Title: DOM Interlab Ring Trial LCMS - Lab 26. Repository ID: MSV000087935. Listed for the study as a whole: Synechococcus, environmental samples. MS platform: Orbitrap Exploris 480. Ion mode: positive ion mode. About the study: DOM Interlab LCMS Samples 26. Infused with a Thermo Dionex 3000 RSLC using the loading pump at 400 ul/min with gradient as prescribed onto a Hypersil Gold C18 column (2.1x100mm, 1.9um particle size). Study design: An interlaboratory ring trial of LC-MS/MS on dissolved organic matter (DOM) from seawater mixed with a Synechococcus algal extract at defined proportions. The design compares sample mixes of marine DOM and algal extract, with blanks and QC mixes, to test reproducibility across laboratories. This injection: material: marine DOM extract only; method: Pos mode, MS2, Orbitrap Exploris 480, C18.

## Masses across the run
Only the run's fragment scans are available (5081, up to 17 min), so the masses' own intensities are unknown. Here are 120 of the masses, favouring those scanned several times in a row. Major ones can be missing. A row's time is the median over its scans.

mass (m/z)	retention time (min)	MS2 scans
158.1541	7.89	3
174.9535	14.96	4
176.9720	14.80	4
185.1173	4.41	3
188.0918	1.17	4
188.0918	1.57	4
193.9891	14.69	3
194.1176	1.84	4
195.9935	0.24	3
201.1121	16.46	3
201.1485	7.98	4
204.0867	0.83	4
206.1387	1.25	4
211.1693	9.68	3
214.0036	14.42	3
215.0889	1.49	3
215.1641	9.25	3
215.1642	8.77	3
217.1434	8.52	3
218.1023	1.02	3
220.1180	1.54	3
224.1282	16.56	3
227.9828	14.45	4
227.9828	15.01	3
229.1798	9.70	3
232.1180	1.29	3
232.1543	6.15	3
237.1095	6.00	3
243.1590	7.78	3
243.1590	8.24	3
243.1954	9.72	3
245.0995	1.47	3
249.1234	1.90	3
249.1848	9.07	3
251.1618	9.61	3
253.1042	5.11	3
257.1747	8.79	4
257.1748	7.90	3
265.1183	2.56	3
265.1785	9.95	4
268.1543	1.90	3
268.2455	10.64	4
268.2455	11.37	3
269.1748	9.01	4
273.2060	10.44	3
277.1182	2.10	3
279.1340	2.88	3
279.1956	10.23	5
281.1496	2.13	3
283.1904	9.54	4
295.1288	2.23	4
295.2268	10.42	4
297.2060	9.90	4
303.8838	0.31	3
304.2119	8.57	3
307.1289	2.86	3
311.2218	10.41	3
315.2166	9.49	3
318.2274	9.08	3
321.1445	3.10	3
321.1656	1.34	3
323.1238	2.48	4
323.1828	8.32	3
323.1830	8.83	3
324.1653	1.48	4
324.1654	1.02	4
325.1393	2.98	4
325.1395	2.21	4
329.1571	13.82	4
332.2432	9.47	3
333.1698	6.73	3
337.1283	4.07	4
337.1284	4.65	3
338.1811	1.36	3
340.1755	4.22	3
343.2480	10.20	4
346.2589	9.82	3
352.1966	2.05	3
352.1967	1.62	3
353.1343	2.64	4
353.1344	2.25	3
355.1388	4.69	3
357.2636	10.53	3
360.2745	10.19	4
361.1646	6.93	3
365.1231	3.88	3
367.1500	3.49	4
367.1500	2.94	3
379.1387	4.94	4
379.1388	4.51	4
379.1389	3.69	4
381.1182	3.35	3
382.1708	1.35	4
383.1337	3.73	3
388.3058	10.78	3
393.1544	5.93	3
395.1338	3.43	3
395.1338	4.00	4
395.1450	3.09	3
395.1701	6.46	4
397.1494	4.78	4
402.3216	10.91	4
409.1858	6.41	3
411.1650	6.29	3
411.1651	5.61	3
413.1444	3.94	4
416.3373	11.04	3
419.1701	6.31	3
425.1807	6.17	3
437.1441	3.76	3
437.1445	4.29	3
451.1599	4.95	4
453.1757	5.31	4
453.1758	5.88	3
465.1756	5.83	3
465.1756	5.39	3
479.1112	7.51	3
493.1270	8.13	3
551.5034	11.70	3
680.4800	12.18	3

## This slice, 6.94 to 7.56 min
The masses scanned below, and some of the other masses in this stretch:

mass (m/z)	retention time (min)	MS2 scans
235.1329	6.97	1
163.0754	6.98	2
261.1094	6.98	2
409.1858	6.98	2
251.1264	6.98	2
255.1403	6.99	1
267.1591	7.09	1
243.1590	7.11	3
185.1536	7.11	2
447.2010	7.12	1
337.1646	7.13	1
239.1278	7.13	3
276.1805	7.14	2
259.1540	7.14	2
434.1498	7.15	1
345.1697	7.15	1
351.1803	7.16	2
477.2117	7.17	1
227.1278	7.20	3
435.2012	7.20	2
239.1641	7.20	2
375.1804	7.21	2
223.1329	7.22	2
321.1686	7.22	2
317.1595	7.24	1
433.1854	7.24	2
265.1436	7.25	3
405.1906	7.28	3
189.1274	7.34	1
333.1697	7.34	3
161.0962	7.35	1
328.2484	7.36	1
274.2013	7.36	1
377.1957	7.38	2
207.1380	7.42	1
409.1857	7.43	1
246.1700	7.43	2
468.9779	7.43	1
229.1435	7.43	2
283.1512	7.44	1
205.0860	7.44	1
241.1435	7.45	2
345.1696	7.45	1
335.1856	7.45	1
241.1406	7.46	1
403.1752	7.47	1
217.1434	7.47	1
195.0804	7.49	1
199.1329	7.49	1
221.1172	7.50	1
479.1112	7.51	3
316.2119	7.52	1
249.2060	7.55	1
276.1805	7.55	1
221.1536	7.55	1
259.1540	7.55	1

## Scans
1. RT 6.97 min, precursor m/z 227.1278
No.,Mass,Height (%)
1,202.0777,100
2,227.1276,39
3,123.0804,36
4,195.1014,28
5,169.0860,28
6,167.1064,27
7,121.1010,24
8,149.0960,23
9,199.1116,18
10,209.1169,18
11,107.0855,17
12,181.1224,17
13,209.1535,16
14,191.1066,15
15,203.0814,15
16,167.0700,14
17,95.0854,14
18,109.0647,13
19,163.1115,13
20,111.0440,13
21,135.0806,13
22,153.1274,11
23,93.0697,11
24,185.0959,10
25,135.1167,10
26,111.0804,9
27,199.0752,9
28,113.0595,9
Likely formula C12H18O4 ([M+H]+, ion C12H19O4+). (p = 0.93).
Peak formulas, by exact mass:
- 93.0697 C7H9+
- 95.0854 C7H11+
- 107.0855 C8H11+
- 109.0647 C7H9O+
- 111.0440 C6H7O2+
- 111.0804 C7H11O+
- 113.0595 C6H9O2+
- 121.1010 C9H13+
- 135.0806 C9H11O+ (loss of C3H8O3)
- 135.1167 C10H15+ (loss of C2H4O4)
- 149.0960 C10H13O+ (loss of C2H6O3)
- 153.1274 C10H17O+ (loss of C2H2O3)
- 163.1115 C11H15O+ (loss of CH2O2 + H2O)
- 167.0700 C9H11O3+ (loss of C3H8O)
- 167.1064 C10H15O2+ (loss of C2H4O2)
- 169.0860 C9H13O3+ (loss of C3H6O)
- 181.1224 C11H17O2+ (loss of CH2O2)
- 191.1066 C12H15O2+ (loss of 2 H2O)
- 195.1014 C11H15O3+ (loss of CH4O)
- 209.1169 C12H17O3+ (loss of H2O)
- 227.1276 C12H19O4+ precursor

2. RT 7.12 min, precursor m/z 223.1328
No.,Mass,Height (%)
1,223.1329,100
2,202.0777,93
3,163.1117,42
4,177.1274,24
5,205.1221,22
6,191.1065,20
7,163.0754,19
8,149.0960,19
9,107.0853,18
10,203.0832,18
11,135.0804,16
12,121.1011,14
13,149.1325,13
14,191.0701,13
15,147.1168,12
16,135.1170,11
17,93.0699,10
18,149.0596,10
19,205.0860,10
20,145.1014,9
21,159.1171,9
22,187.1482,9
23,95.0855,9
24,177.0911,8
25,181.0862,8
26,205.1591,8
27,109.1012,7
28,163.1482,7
Likely formula C13H18O3 ([M+H]+, ion C13H19O3+). (p = 0.78).
Peak formulas, by exact mass:
- 93.0699 C7H9+
- 95.0855 C7H11+
- 107.0853 C8H11+
- 109.1012 C8H13+
- 121.1011 C9H13+
- 135.0804 C9H11O+ (loss of C4H8O2)
- 135.1170 C10H15+ (loss of C3H4O3)
- 145.1014 C11H13+ (loss of C2H6O3)
- 147.1168 C11H15+ (loss of C2H4O3)
- 149.0596 C9H9O2+ (loss of C4H10O)
- 149.0960 C10H13O+ (loss of C3H6O2)
- 149.1325 C11H17+ (loss of C2H2O3)
- 159.1171 C12H15+ (loss of CH2O2 + H2O)
- 163.0754 C10H11O2+ (loss of C3H8O)
- 163.1117 C11H15O+ (loss of C2H4O2)
- 177.0911 C11H13O2+ (loss of C2H6O)
- 177.1274 C12H17O+ (loss of CH2O2)
- 181.0862 C10H13O3+ (loss of C3H6)
- 191.1065 C12H15O2+ (loss of CH4O)
- 205.1221 C13H17O2+ (loss of H2O)
- 223.1329 C13H19O3+ precursor

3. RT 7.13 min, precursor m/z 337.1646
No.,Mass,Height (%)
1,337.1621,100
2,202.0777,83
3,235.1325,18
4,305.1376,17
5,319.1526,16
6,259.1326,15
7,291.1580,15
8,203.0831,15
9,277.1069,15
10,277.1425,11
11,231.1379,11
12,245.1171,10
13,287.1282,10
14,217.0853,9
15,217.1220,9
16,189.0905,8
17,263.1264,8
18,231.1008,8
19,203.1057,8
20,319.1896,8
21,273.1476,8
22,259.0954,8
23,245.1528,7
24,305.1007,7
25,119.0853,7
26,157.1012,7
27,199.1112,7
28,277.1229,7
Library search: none. Tentative formulas, best first: C18H25O6+, score 0.90. Top candidate: [M+H]+ of C18H24O6. If C18H25O6+: peaks explained: 305.1376 C17H21O5+, 287.1282 C17H19O4+, 277.1425 C16H21O4+, 277.1069 C15H17O5+, 273.1476 C17H21O3+, 259.1326 C16H19O3+, 245.1528 C16H21O2+, 245.1171 C15H17O3+, 235.1325 C14H19O3+, 231.1379 C15H19O2+, 231.1008 C14H15O3+, 217.1220 C14H17O2+, 217.0853 C13H13O3+, 203.1057 C13H15O2+, 199.1112 C14H15O+, 189.0905 C12H13O2+, 157.1012 C12H13+, 119.0853 C9H11+. Precursor loses CH4O to 305.1376, CH2O2 to 291.1580, C2H4O2 to 277.1425.

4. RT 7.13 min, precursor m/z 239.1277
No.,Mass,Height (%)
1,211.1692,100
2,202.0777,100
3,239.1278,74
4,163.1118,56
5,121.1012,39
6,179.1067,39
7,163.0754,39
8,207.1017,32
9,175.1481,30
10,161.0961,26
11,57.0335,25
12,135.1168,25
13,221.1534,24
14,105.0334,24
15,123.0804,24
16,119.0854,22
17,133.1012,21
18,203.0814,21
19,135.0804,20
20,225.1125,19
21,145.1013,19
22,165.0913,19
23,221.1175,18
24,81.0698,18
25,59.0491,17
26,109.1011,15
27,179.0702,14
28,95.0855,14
Likely formula C13H18O4 ([M+H]+, ion C13H19O4+). (p = 0.82).
Peak formulas, by exact mass:
- 57.0335 C3H5O+
- 59.0491 C3H7O+
- 81.0698 C6H9+
- 95.0855 C7H11+
- 105.0334 C7H5O+
- 109.1011 C8H13+
- 119.0854 C9H11+
- 121.1012 C9H13+
- 133.1012 C10H13+
- 135.0804 C9H11O+
- 135.1168 C10H15+
- 145.1013 C11H13+ (loss of C2H6O4)
- 161.0961 C11H13O+ (loss of C2H6O3)
- 163.0754 C10H11O2+ (loss of C3H8O2)
- 163.1118 C11H15O+ (loss of C2H4O3)
- 165.0913 C10H13O2+ (loss of C3H6O2)
- 179.0702 C10H11O3+ (loss of C3H8O)
- 179.1067 C11H15O2+ (loss of C2H4O2)
- 207.1017 C12H15O3+ (loss of CH4O)
- 221.1175 C13H17O3+ (loss of H2O)
- 225.1125 C12H17O4+ (loss of CH2)
- 239.1278 C13H19O4+ precursor

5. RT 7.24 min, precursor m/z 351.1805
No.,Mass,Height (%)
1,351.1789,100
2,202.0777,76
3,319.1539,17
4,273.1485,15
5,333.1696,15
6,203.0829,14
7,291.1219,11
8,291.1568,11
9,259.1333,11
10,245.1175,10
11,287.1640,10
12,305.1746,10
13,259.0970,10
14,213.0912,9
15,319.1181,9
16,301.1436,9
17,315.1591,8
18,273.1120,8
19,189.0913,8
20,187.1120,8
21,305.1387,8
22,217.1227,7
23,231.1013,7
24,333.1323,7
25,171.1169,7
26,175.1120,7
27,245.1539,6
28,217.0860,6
Composition C19H27O6+; not identified further. A better scan would help confirm this. (p = 0.96).
Peak formulas, by exact mass:
- 171.1169 C13H15+
- 175.1120 C12H15O+
- 187.1120 C13H15O+
- 189.0913 C12H13O2+
- 217.0860 C13H13O3+
- 217.1227 C14H17O2+
- 231.1013 C14H15O3+
- 245.1175 C15H17O3+
- 245.1539 C16H21O2+
- 259.1333 C16H19O3+ (loss of C3H8O3)
- 273.1120 C16H17O4+
- 273.1485 C17H21O3+ (loss of C2H6O3)
- 287.1640 C18H23O3+ (loss of CH2O2 + H2O)
- 291.1219 C16H19O5+ (loss of C3H8O)
- 301.1436 C18H21O4+
- 305.1387 C17H21O5+ (loss of C2H6O)
- 305.1746 C18H25O4+ (loss of CH2O2)
- 315.1591 C19H23O4+ (loss of 2 H2O)
- 319.1539 C18H23O5+ (loss of CH4O)
- 333.1696 C19H25O5+ (loss of H2O)
- 351.1789 C19H27O6+ precursor

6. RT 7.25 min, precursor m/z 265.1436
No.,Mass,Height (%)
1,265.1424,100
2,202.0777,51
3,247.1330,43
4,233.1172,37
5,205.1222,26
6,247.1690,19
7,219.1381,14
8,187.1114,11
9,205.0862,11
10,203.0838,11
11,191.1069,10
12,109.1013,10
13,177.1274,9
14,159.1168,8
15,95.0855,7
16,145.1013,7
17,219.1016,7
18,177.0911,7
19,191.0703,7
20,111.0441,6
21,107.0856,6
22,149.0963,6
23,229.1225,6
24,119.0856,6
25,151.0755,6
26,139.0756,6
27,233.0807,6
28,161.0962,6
Composition C15H21O4+; not identified further. (p = 1.00).
Peak formulas, by exact mass:
- 95.0855 C7H11+
- 107.0856 C8H11+
- 109.1013 C8H13+
- 111.0441 C6H7O2+
- 119.0856 C9H11+
- 139.0756 C8H11O2+
- 145.1013 C11H13+
- 149.0963 C10H13O+
- 151.0755 C9H11O2+
- 159.1168 C12H15+
- 161.0962 C11H13O+
- 177.0911 C11H13O2+ (loss of C4H8O2)
- 177.1274 C12H17O+ (loss of C3H4O3)
- 187.1114 C13H15O+ (loss of C2H6O3)
- 191.0703 C11H11O3+ (loss of C4H10O)
- 191.1069 C12H15O2+ (loss of C3H6O2)
- 205.0862 C12H13O3+ (loss of C3H8O)
- 205.1222 C13H17O2+ (loss of C2H4O2)
- 219.1016 C13H15O3+ (loss of C2H6O)
- 219.1381 C14H19O2+ (loss of CH2O2)
- 229.1225 C15H17O2+ (loss of 2 H2O)
- 233.1172 C14H17O3+ (loss of CH4O)
- 247.1330 C15H19O3+ (loss of H2O)
- 265.1424 C15H21O4+ precursor

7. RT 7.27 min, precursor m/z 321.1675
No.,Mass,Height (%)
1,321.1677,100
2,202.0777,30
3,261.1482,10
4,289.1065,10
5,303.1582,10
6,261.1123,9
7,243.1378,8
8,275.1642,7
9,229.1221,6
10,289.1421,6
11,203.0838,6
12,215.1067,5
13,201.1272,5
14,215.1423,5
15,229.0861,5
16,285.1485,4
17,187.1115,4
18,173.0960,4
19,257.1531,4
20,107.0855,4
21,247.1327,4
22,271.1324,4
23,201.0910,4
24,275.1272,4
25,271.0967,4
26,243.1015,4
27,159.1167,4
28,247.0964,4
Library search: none. Formula: undetermined. Precursor loses CH4O to 289.1421. Small ions: 159.1167 C12H15+, 107.0855 C8H11+.

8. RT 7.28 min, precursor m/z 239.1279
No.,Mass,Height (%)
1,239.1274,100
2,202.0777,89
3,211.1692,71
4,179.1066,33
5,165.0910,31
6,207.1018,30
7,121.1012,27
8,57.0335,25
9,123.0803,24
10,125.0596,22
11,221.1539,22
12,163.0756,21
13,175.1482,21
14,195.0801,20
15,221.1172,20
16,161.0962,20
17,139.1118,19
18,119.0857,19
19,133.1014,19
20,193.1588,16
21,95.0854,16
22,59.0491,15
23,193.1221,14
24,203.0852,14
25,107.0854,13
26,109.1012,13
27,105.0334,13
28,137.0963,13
Likely formula C13H18O4 ([M+H]+, ion C13H19O4+). (p = 0.81).
Peak formulas, by exact mass:
- 57.0335 C3H5O+
- 59.0491 C3H7O+
- 95.0854 C7H11+
- 105.0334 C7H5O+
- 107.0854 C8H11+
- 109.1012 C8H13+
- 119.0857 C9H11+
- 121.1012 C9H13+
- 125.0596 C7H9O2+
- 133.1014 C10H13+
- 137.0963 C9H13O+
- 139.1118 C9H15O+
- 161.0962 C11H13O+ (loss of C2H6O3)
- 163.0756 C10H11O2+ (loss of C3H8O2)
- 165.0910 C10H13O2+ (loss of C3H6O2)
- 179.1066 C11H15O2+ (loss of C2H4O2)
- 193.1221 C12H17O2+ (loss of CH2O2)
- 207.1018 C12H15O3+ (loss of CH4O)
- 221.1172 C13H17O3+ (loss of H2O)
- 239.1274 C13H19O4+ precursor

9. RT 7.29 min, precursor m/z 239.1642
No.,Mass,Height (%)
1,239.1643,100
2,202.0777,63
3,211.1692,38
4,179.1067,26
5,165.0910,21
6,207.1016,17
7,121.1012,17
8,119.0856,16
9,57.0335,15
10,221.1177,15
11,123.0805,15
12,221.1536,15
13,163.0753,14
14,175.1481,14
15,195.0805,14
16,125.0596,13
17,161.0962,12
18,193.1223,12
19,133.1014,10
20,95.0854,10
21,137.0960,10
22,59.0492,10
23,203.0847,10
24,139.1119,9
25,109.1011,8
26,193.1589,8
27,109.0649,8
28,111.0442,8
Likely formula C14H22O3 ([M+H]+, ion C14H23O3+). (p = 0.93).
Peak formulas, by exact mass:
- 57.0335 C3H5O+
- 59.0492 C3H7O+
- 95.0854 C7H11+
- 109.0649 C7H9O+
- 109.1011 C8H13+
- 111.0442 C6H7O2+
- 119.0856 C9H11+
- 121.1012 C9H13+
- 125.0596 C7H9O2+
- 133.1014 C10H13+
- 137.0960 C9H13O+
- 139.1119 C9H15O+
- 161.0962 C11H13O+
- 165.0910 C10H13O2+ (loss of C4H10O)
- 175.1481 C13H19+ (loss of CH2O2 + H2O)
- 179.1067 C11H15O2+ (loss of C3H8O)
- 193.1223 C12H17O2+ (loss of C2H6O)
- 193.1589 C13H21O+ (loss of CH2O2)
- 211.1692 C13H23O2+ (loss of CO)
- 221.1536 C14H21O2+ (loss of H2O)
- 239.1643 C14H23O3+ precursor

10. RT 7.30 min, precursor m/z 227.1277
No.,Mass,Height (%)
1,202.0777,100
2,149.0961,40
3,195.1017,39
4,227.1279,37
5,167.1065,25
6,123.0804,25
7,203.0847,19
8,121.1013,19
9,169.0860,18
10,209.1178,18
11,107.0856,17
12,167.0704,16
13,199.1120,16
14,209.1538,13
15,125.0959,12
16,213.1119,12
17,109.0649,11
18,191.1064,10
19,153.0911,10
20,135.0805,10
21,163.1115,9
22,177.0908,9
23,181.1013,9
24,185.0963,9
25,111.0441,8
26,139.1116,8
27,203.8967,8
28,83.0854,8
Likely formula C12H18O4 ([M+H]+, ion C12H19O4+). (p = 0.87).
Peak formulas, by exact mass:
- 83.0854 C6H11+
- 107.0856 C8H11+
- 109.0649 C7H9O+
- 111.0441 C6H7O2+
- 121.1013 C9H13+
- 125.0959 C8H13O+
- 135.0805 C9H11O+ (loss of C3H8O3)
- 139.1116 C9H15O+ (loss of C3H4O3)
- 149.0961 C10H13O+ (loss of C2H6O3)
- 153.0911 C9H13O2+ (loss of C3H6O2)
- 163.1115 C11H15O+ (loss of CH2O2 + H2O)
- 167.0704 C9H11O3+ (loss of C3H8O)
- 167.1065 C10H15O2+ (loss of C2H4O2)
- 169.0860 C9H13O3+ (loss of C3H6O)
- 177.0908 C11H13O2+
- 191.1064 C12H15O2+ (loss of 2 H2O)
- 195.1017 C11H15O3+ (loss of CH4O)
- 209.1178 C12H17O3+ (loss of H2O)
- 213.1119 C11H17O4+ (loss of CH2)
- 227.1279 C12H19O4+ precursor

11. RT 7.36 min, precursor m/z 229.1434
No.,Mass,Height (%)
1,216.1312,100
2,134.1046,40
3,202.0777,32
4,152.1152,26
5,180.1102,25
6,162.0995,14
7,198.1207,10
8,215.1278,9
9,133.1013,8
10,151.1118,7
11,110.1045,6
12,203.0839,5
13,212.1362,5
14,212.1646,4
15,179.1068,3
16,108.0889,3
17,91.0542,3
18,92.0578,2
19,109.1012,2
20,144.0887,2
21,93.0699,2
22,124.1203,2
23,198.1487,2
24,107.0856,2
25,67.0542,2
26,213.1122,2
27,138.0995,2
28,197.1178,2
Likely formula C12H20O4 ([M+H]+, ion C12H21O4+). Much of the strong signal is not assigned to this ion.

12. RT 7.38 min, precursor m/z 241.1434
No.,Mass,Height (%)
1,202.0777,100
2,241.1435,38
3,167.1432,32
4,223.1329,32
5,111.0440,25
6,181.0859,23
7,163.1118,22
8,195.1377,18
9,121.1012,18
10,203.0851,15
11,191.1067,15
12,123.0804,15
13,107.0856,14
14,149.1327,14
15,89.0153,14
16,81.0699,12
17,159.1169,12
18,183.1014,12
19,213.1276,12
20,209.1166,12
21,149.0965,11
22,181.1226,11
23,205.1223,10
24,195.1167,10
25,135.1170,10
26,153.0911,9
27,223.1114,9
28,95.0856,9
Likely formula C13H20O4 ([M+H]+, ion C13H21O4+). (p = 0.84).
Peak formulas, by exact mass:
- 81.0699 C6H9+
- 95.0856 C7H11+
- 107.0856 C8H11+
- 111.0440 C6H7O2+
- 121.1012 C9H13+
- 135.1170 C10H15+
- 149.0965 C10H13O+ (loss of C3H8O3)
- 149.1327 C11H17+ (loss of C2H4O4)
- 153.0911 C9H13O2+ (loss of C4H8O2)
- 159.1169 C12H15+
- 163.1118 C11H15O+ (loss of C2H6O3)
- 167.1432 C11H19O+ (loss of C2H2O3)
- 181.0859 C10H13O3+ (loss of C3H8O)
- 181.1226 C11H17O2+ (loss of C2H4O2)
- 183.1014 C10H15O3+ (loss of C3H6O)
- 191.1067 C12H15O2+
- 195.1377 C12H19O2+ (loss of CH2O2)
- 205.1223 C13H17O2+ (loss of 2 H2O)
- 209.1166 C12H17O3+ (loss of CH4O)
- 223.1329 C13H19O3+ (loss of H2O)
- 241.1435 C13H21O4+ precursor

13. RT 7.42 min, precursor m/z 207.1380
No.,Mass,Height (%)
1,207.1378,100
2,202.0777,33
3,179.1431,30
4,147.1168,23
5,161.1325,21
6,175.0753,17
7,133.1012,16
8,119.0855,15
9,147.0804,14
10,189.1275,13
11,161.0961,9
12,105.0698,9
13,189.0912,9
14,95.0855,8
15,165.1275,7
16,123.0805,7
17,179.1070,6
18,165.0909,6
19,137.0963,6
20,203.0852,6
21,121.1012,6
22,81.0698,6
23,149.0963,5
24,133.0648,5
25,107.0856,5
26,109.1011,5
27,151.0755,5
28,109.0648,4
Composition C13H19O2+; not identified further. (p = 0.99).
Peak formulas, by exact mass:
- 81.0698 C6H9+
- 95.0855 C7H11+
- 105.0698 C8H9+
- 107.0856 C8H11+
- 109.0648 C7H9O+ (loss of C6H10O)
- 109.1011 C8H13+ (loss of C5H6O2)
- 119.0855 C9H11+ (loss of C4H8O2)
- 121.1012 C9H13+ (loss of C4H6O2)
- 133.0648 C9H9O+ (loss of C4H10O)
- 133.1012 C10H13+ (loss of C3H6O2)
- 137.0963 C9H13O+ (loss of C4H6O)
- 147.0804 C10H11O+ (loss of C3H8O)
- 147.1168 C11H15+ (loss of C2H4O2)
- 149.0963 C10H13O+ (loss of C3H6O)
- 151.0755 C9H11O2+ (loss of C4H8)
- 161.0961 C11H13O+ (loss of C2H6O)
- 161.1325 C12H17+ (loss of CH2O2)
- 165.0909 C10H13O2+ (loss of C3H6)
- 165.1275 C11H17O+ (loss of C2H2O)
- 179.1070 C11H15O2+ (loss of C2H4)
- 179.1431 C12H19O+ (loss of CO)
- 189.1275 C13H17O+ (loss of H2O)
- 207.1378 C13H19O2+ precursor

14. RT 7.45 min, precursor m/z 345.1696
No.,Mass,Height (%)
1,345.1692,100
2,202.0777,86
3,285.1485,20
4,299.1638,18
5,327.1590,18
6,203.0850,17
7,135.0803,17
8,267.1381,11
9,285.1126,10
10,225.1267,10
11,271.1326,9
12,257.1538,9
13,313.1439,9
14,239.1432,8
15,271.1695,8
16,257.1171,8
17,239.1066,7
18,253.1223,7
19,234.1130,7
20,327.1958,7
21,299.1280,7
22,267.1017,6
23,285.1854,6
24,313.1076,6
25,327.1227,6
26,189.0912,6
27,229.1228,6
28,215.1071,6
Composition C20H25O5+; not identified further. (p = 1.00).
Peak formulas, by exact mass:
- 135.0803 C9H11O+
- 189.0912 C12H13O2+
- 215.1071 C14H15O2+
- 225.1267 C16H17O+
- 229.1228 C15H17O2+
- 239.1066 C16H15O2+
- 239.1432 C17H19O+
- 253.1223 C17H17O2+ (loss of C3H8O3)
- 257.1171 C16H17O3+ (loss of C4H8O2)
- 257.1538 C17H21O2+ (loss of C3H4O3)
- 267.1017 C17H15O3+
- 267.1381 C18H19O2+ (loss of C2H6O3)
- 271.1326 C17H19O3+ (loss of C3H6O2)
- 271.1695 C18H23O2+ (loss of C2H2O3)
- 285.1126 C17H17O4+ (loss of C3H8O)
- 285.1485 C18H21O3+ (loss of C2H4O2)
- 299.1280 C18H19O4+ (loss of C2H6O)
- 299.1638 C19H23O3+ (loss of CH2O2)
- 313.1439 C19H21O4+ (loss of CH4O)
- 327.1590 C20H23O4+ (loss of H2O)
- 345.1692 C20H25O5+ precursor

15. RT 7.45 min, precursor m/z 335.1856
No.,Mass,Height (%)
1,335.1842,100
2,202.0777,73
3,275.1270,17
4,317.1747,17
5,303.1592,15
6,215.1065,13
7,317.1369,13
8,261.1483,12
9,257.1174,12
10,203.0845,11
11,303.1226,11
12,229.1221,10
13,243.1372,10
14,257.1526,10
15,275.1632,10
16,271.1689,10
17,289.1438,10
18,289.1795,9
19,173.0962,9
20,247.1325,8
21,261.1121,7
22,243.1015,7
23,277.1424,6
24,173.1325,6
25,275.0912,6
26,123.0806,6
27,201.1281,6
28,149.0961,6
Tentative composition C19H27O5+. This spectrum alone may not be enough to confirm it. (p = 0.61).
Peak formulas, by exact mass:
- 149.0961 C10H13O+
- 173.0962 C12H13O+
- 173.1325 C13H17+
- 201.1281 C14H17O+
- 215.1065 C14H15O2+
- 229.1221 C15H17O2+
- 243.1372 C16H19O2+ (loss of C3H8O3)
- 247.1325 C15H19O3+ (loss of C4H8O2)
- 257.1174 C16H17O3+
- 257.1526 C17H21O2+ (loss of C2H6O3)
- 261.1121 C15H17O4+ (loss of C4H10O)
- 261.1483 C16H21O3+ (loss of C3H6O2)
- 271.1689 C18H23O2+ (loss of CH2O2 + H2O)
- 275.1270 C16H19O4+ (loss of C3H8O)
- 275.1632 C17H23O3+ (loss of C2H4O2)
- 289.1438 C17H21O4+ (loss of C2H6O)
- 289.1795 C18H25O3+ (loss of CH2O2)
- 303.1592 C18H23O4+ (loss of CH4O)
- 317.1747 C19H25O4+ (loss of H2O)
- 335.1842 C19H27O5+ precursor

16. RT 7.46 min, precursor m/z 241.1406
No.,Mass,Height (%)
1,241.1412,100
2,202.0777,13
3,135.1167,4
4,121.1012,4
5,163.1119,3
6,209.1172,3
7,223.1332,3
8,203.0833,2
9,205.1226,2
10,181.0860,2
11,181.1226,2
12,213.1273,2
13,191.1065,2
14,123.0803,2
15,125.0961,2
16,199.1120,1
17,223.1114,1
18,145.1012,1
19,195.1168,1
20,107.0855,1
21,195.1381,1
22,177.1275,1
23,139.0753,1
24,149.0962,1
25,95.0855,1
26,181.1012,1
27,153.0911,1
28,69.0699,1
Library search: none. Formula: undetermined. Small ions: 69.0699 C5H9+.

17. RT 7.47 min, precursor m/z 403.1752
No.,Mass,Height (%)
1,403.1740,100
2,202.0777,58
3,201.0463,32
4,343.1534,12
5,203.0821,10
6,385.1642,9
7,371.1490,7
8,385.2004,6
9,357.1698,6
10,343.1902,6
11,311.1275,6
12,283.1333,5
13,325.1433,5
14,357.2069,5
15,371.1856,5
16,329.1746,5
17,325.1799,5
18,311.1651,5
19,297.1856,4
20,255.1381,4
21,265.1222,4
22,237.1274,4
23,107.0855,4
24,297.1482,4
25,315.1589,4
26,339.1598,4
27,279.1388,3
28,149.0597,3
Likely formula C22H26O7 ([M+H]+, ion C22H27O7+). (p = 0.83).
Peak formulas, by exact mass:
- 107.0855 C8H11+
- 149.0597 C9H9O2+
- 237.1274 C17H17O+
- 255.1381 C17H19O2+
- 265.1222 C18H17O2+
- 279.1388 C19H19O2+
- 283.1333 C18H19O3+
- 297.1482 C19H21O3+
- 297.1856 C20H25O2+
- 311.1275 C19H19O4+ (loss of C3H8O3)
- 311.1651 C20H23O3+ (loss of C2H4O4)
- 315.1589 C19H23O4+ (loss of C3H4O3)
- 325.1433 C20H21O4+ (loss of C2H6O3)
- 325.1799 C21H25O3+ (loss of CH2O4)
- 329.1746 C20H25O4+ (loss of C2H2O3)
- 339.1598 C21H23O4+ (loss of CH2O2 + H2O)
- 343.1534 C20H23O5+ (loss of C2H4O2)
- 357.1698 C21H25O5+ (loss of CH2O2)
- 371.1490 C21H23O6+ (loss of CH4O)
- 385.1642 C22H25O6+ (loss of H2O)
- 403.1740 C22H27O7+ precursor

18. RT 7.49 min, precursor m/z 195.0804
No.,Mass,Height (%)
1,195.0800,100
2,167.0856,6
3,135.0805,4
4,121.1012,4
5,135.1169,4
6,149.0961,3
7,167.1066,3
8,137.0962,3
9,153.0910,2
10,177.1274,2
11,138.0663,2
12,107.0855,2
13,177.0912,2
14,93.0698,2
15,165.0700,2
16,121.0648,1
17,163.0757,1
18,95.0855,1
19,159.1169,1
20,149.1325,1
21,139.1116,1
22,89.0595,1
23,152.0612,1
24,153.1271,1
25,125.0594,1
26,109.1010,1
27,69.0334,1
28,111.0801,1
Tentative composition C14H11O+.

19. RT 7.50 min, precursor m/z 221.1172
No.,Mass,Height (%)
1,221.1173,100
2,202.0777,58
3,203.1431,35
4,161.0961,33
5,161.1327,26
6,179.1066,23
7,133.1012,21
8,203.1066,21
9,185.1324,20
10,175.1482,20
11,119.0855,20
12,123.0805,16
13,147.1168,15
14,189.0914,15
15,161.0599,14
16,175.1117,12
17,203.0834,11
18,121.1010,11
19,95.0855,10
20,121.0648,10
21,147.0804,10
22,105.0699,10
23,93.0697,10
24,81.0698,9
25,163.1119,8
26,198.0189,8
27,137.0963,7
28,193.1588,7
Composition C13H17O3+; not identified further. (p = 1.00).
Peak formulas, by exact mass:
- 81.0698 C6H9+
- 93.0697 C7H9+
- 95.0855 C7H11+
- 105.0699 C8H9+
- 119.0855 C9H11+
- 121.0648 C8H9O+
- 121.1010 C9H13+
- 133.1012 C10H13+ (loss of C3H4O3)
- 137.0963 C9H13O+ (loss of C4H4O2)
- 147.0804 C10H11O+ (loss of C3H6O2)
- 147.1168 C11H15+ (loss of C2H2O3)
- 161.0599 C10H9O2+ (loss of C3H8O)
- 161.0961 C11H13O+ (loss of C2H4O2)
- 163.1119 C11H15O+ (loss of C2H2O2)
- 175.1117 C12H15O+ (loss of CH2O2)
- 179.1066 C11H15O2+ (loss of C2H2O)
- 189.0914 C12H13O2+ (loss of CH4O)
- 203.1066 C13H15O2+ (loss of H2O)
- 221.1173 C13H17O3+ precursor

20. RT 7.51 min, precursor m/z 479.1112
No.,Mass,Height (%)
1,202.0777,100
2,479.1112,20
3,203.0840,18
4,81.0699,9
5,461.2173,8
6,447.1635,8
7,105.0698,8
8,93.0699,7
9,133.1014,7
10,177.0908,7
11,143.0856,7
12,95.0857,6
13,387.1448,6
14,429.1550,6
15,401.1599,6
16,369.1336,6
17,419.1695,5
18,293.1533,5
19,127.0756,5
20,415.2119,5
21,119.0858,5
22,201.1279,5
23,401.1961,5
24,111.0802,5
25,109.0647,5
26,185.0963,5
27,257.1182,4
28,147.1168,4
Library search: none. Formula: undetermined. Small ions: 143.0856 C11H11+, 133.1014 C10H13+, 127.0756 C7H11O2+, 105.0698 C8H9+, 95.0857 C7H11+, 93.0699 C7H9+, 81.0699 C6H9+.

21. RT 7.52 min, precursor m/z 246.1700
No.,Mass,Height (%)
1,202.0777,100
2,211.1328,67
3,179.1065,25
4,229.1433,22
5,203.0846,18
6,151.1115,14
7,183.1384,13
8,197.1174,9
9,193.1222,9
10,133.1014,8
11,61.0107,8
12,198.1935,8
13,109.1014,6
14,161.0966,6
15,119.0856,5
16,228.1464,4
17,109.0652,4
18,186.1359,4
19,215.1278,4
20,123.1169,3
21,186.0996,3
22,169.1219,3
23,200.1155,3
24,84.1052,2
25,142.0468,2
Likely formula C12H20O4 ([M+NH4]+, ion C12H24NO4+). (p = 0.91).
Peak formulas, by exact mass:
- 109.1014 C8H13+
- 119.0856 C9H11+
- 133.1014 C10H13+
- 151.1115 C10H15O+
- 161.0966 C11H13O+
- 179.1065 C11H15O2+
- 183.1384 C11H19O2+ (loss of CH5NO2)
- 193.1222 C12H17O2+ (loss of 2 H2O + NH3)
- 197.1174 C11H17O3+
- 211.1328 C12H19O3+ (loss of H2O + NH3)
- 229.1433 C12H21O4+ (loss of NH3)

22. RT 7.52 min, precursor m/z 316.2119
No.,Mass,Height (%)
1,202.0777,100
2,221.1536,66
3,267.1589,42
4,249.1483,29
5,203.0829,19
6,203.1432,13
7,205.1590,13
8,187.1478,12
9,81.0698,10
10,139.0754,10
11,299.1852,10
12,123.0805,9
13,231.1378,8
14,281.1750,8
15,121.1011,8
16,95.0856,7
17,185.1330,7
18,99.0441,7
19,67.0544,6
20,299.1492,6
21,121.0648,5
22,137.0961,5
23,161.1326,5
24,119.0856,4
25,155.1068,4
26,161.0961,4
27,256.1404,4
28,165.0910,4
Likely formula C16H26O5 ([M+NH4]+, ion C16H30NO5+). (p = 0.95).
Peak formulas, by exact mass:
- 67.0544 C5H7+
- 81.0698 C6H9+
- 95.0856 C7H11+
- 99.0441 C5H7O2+
- 119.0856 C9H11+
- 121.0648 C8H9O+
- 121.1011 C9H13+
- 137.0961 C9H13O+
- 139.0754 C8H11O2+
- 155.1068 C9H15O2+
- 161.0961 C11H13O+
- 161.1326 C12H17+
- 185.1330 C14H17+
- 187.1478 C14H19+
- 203.1432 C14H19O+
- 205.1590 C14H21O+
- 221.1536 C14H21O2+
- 231.1378 C15H19O2+
- 249.1483 C15H21O3+
- 267.1589 C15H23O4+
- 281.1750 C16H25O4+ (loss of H2O + NH3)
- 299.1852 C16H27O5+ (loss of NH3)

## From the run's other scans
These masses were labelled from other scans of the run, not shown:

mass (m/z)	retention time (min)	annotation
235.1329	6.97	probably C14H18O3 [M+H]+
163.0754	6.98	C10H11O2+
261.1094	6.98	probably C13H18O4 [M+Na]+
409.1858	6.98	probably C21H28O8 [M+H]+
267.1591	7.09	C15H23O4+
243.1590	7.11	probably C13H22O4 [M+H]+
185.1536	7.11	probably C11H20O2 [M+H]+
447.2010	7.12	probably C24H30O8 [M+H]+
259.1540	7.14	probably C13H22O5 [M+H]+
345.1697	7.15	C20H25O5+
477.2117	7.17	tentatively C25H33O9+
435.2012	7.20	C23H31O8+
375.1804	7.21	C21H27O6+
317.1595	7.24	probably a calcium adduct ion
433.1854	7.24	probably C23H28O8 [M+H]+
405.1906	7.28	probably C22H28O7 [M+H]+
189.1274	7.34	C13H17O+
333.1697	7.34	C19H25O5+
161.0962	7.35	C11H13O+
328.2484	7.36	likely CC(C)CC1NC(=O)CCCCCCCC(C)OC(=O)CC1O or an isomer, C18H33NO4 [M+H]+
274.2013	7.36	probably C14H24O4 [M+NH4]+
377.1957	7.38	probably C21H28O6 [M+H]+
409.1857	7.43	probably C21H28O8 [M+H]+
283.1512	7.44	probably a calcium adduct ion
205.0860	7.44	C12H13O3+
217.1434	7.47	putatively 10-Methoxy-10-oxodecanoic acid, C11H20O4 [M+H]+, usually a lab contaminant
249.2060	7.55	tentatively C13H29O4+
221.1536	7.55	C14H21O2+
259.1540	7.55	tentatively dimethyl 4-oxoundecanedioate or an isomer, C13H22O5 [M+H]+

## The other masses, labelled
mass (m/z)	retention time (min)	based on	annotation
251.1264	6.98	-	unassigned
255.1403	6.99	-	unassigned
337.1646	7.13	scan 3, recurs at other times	unassigned (perhaps background, or a peak's tail)
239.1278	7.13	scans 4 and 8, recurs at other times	probably C13H18O4 [M+H]+ (perhaps background, or a peak's tail)
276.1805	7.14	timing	probably [M+NH4]+ of the molecule that gives 259.1540 (C13H22O5)
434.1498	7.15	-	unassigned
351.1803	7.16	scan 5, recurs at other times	probably C19H27O6+ (perhaps background, or a peak's tail)
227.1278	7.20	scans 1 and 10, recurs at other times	probably C12H18O4 [M+H]+ (perhaps background, or a peak's tail)
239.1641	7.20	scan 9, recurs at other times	probably C14H22O3 [M+H]+ (perhaps background, or a peak's tail)
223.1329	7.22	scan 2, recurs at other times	probably C13H18O3 [M+H]+ (perhaps background, or a peak's tail)
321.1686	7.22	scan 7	unassigned
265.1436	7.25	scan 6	C15H21O4+
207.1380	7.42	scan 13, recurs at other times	C13H19O2+ (perhaps background, or a peak's tail)
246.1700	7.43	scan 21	probably C12H20O4 [M+NH4]+
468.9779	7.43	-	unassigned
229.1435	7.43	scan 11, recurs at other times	probably C12H20O4 [M+H]+ (the spectrum may be mixed) (perhaps background, or a peak's tail)
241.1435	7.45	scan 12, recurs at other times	probably C13H20O4 [M+H]+ (perhaps background, or a peak's tail)
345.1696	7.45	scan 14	C20H25O5+
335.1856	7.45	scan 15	tentatively C19H27O5+
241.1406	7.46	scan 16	unassigned
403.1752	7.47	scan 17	probably C22H26O7 [M+H]+
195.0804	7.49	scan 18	tentatively C14H11O+
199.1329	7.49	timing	probably [M+H-H2O]+ of the molecule that gives 217.1434 (putatively 10-Methoxy-10-oxodecanoic acid), usually a lab contaminant
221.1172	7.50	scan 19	C13H17O3+
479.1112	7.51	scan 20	unassigned
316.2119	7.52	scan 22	probably C16H26O5 [M+NH4]+
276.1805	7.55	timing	probably [M+NH4]+ of the molecule that gives 259.1540 (tentatively dimethyl 4-oxoundecanedioate or an isomer)

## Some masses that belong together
- At 7.14 min, 2 masses probably come from one molecule, C13H22O5: 259.1540 [M+H]+ and 276.1805 [M+NH4]+.
- At 7.47 min, 2 masses probably come from one molecule, putatively 10-Methoxy-10-oxodecanoic acid (C11H20O4), usually a lab contaminant: 217.1434 [M+H]+ and 199.1329 [M+H-H2O]+.
- At 7.55 min, 2 masses probably come from one molecule, tentatively dimethyl 4-oxoundecanedioate or an isomer (C13H22O5): 259.1540 [M+H]+ and 276.1805 [M+NH4]+.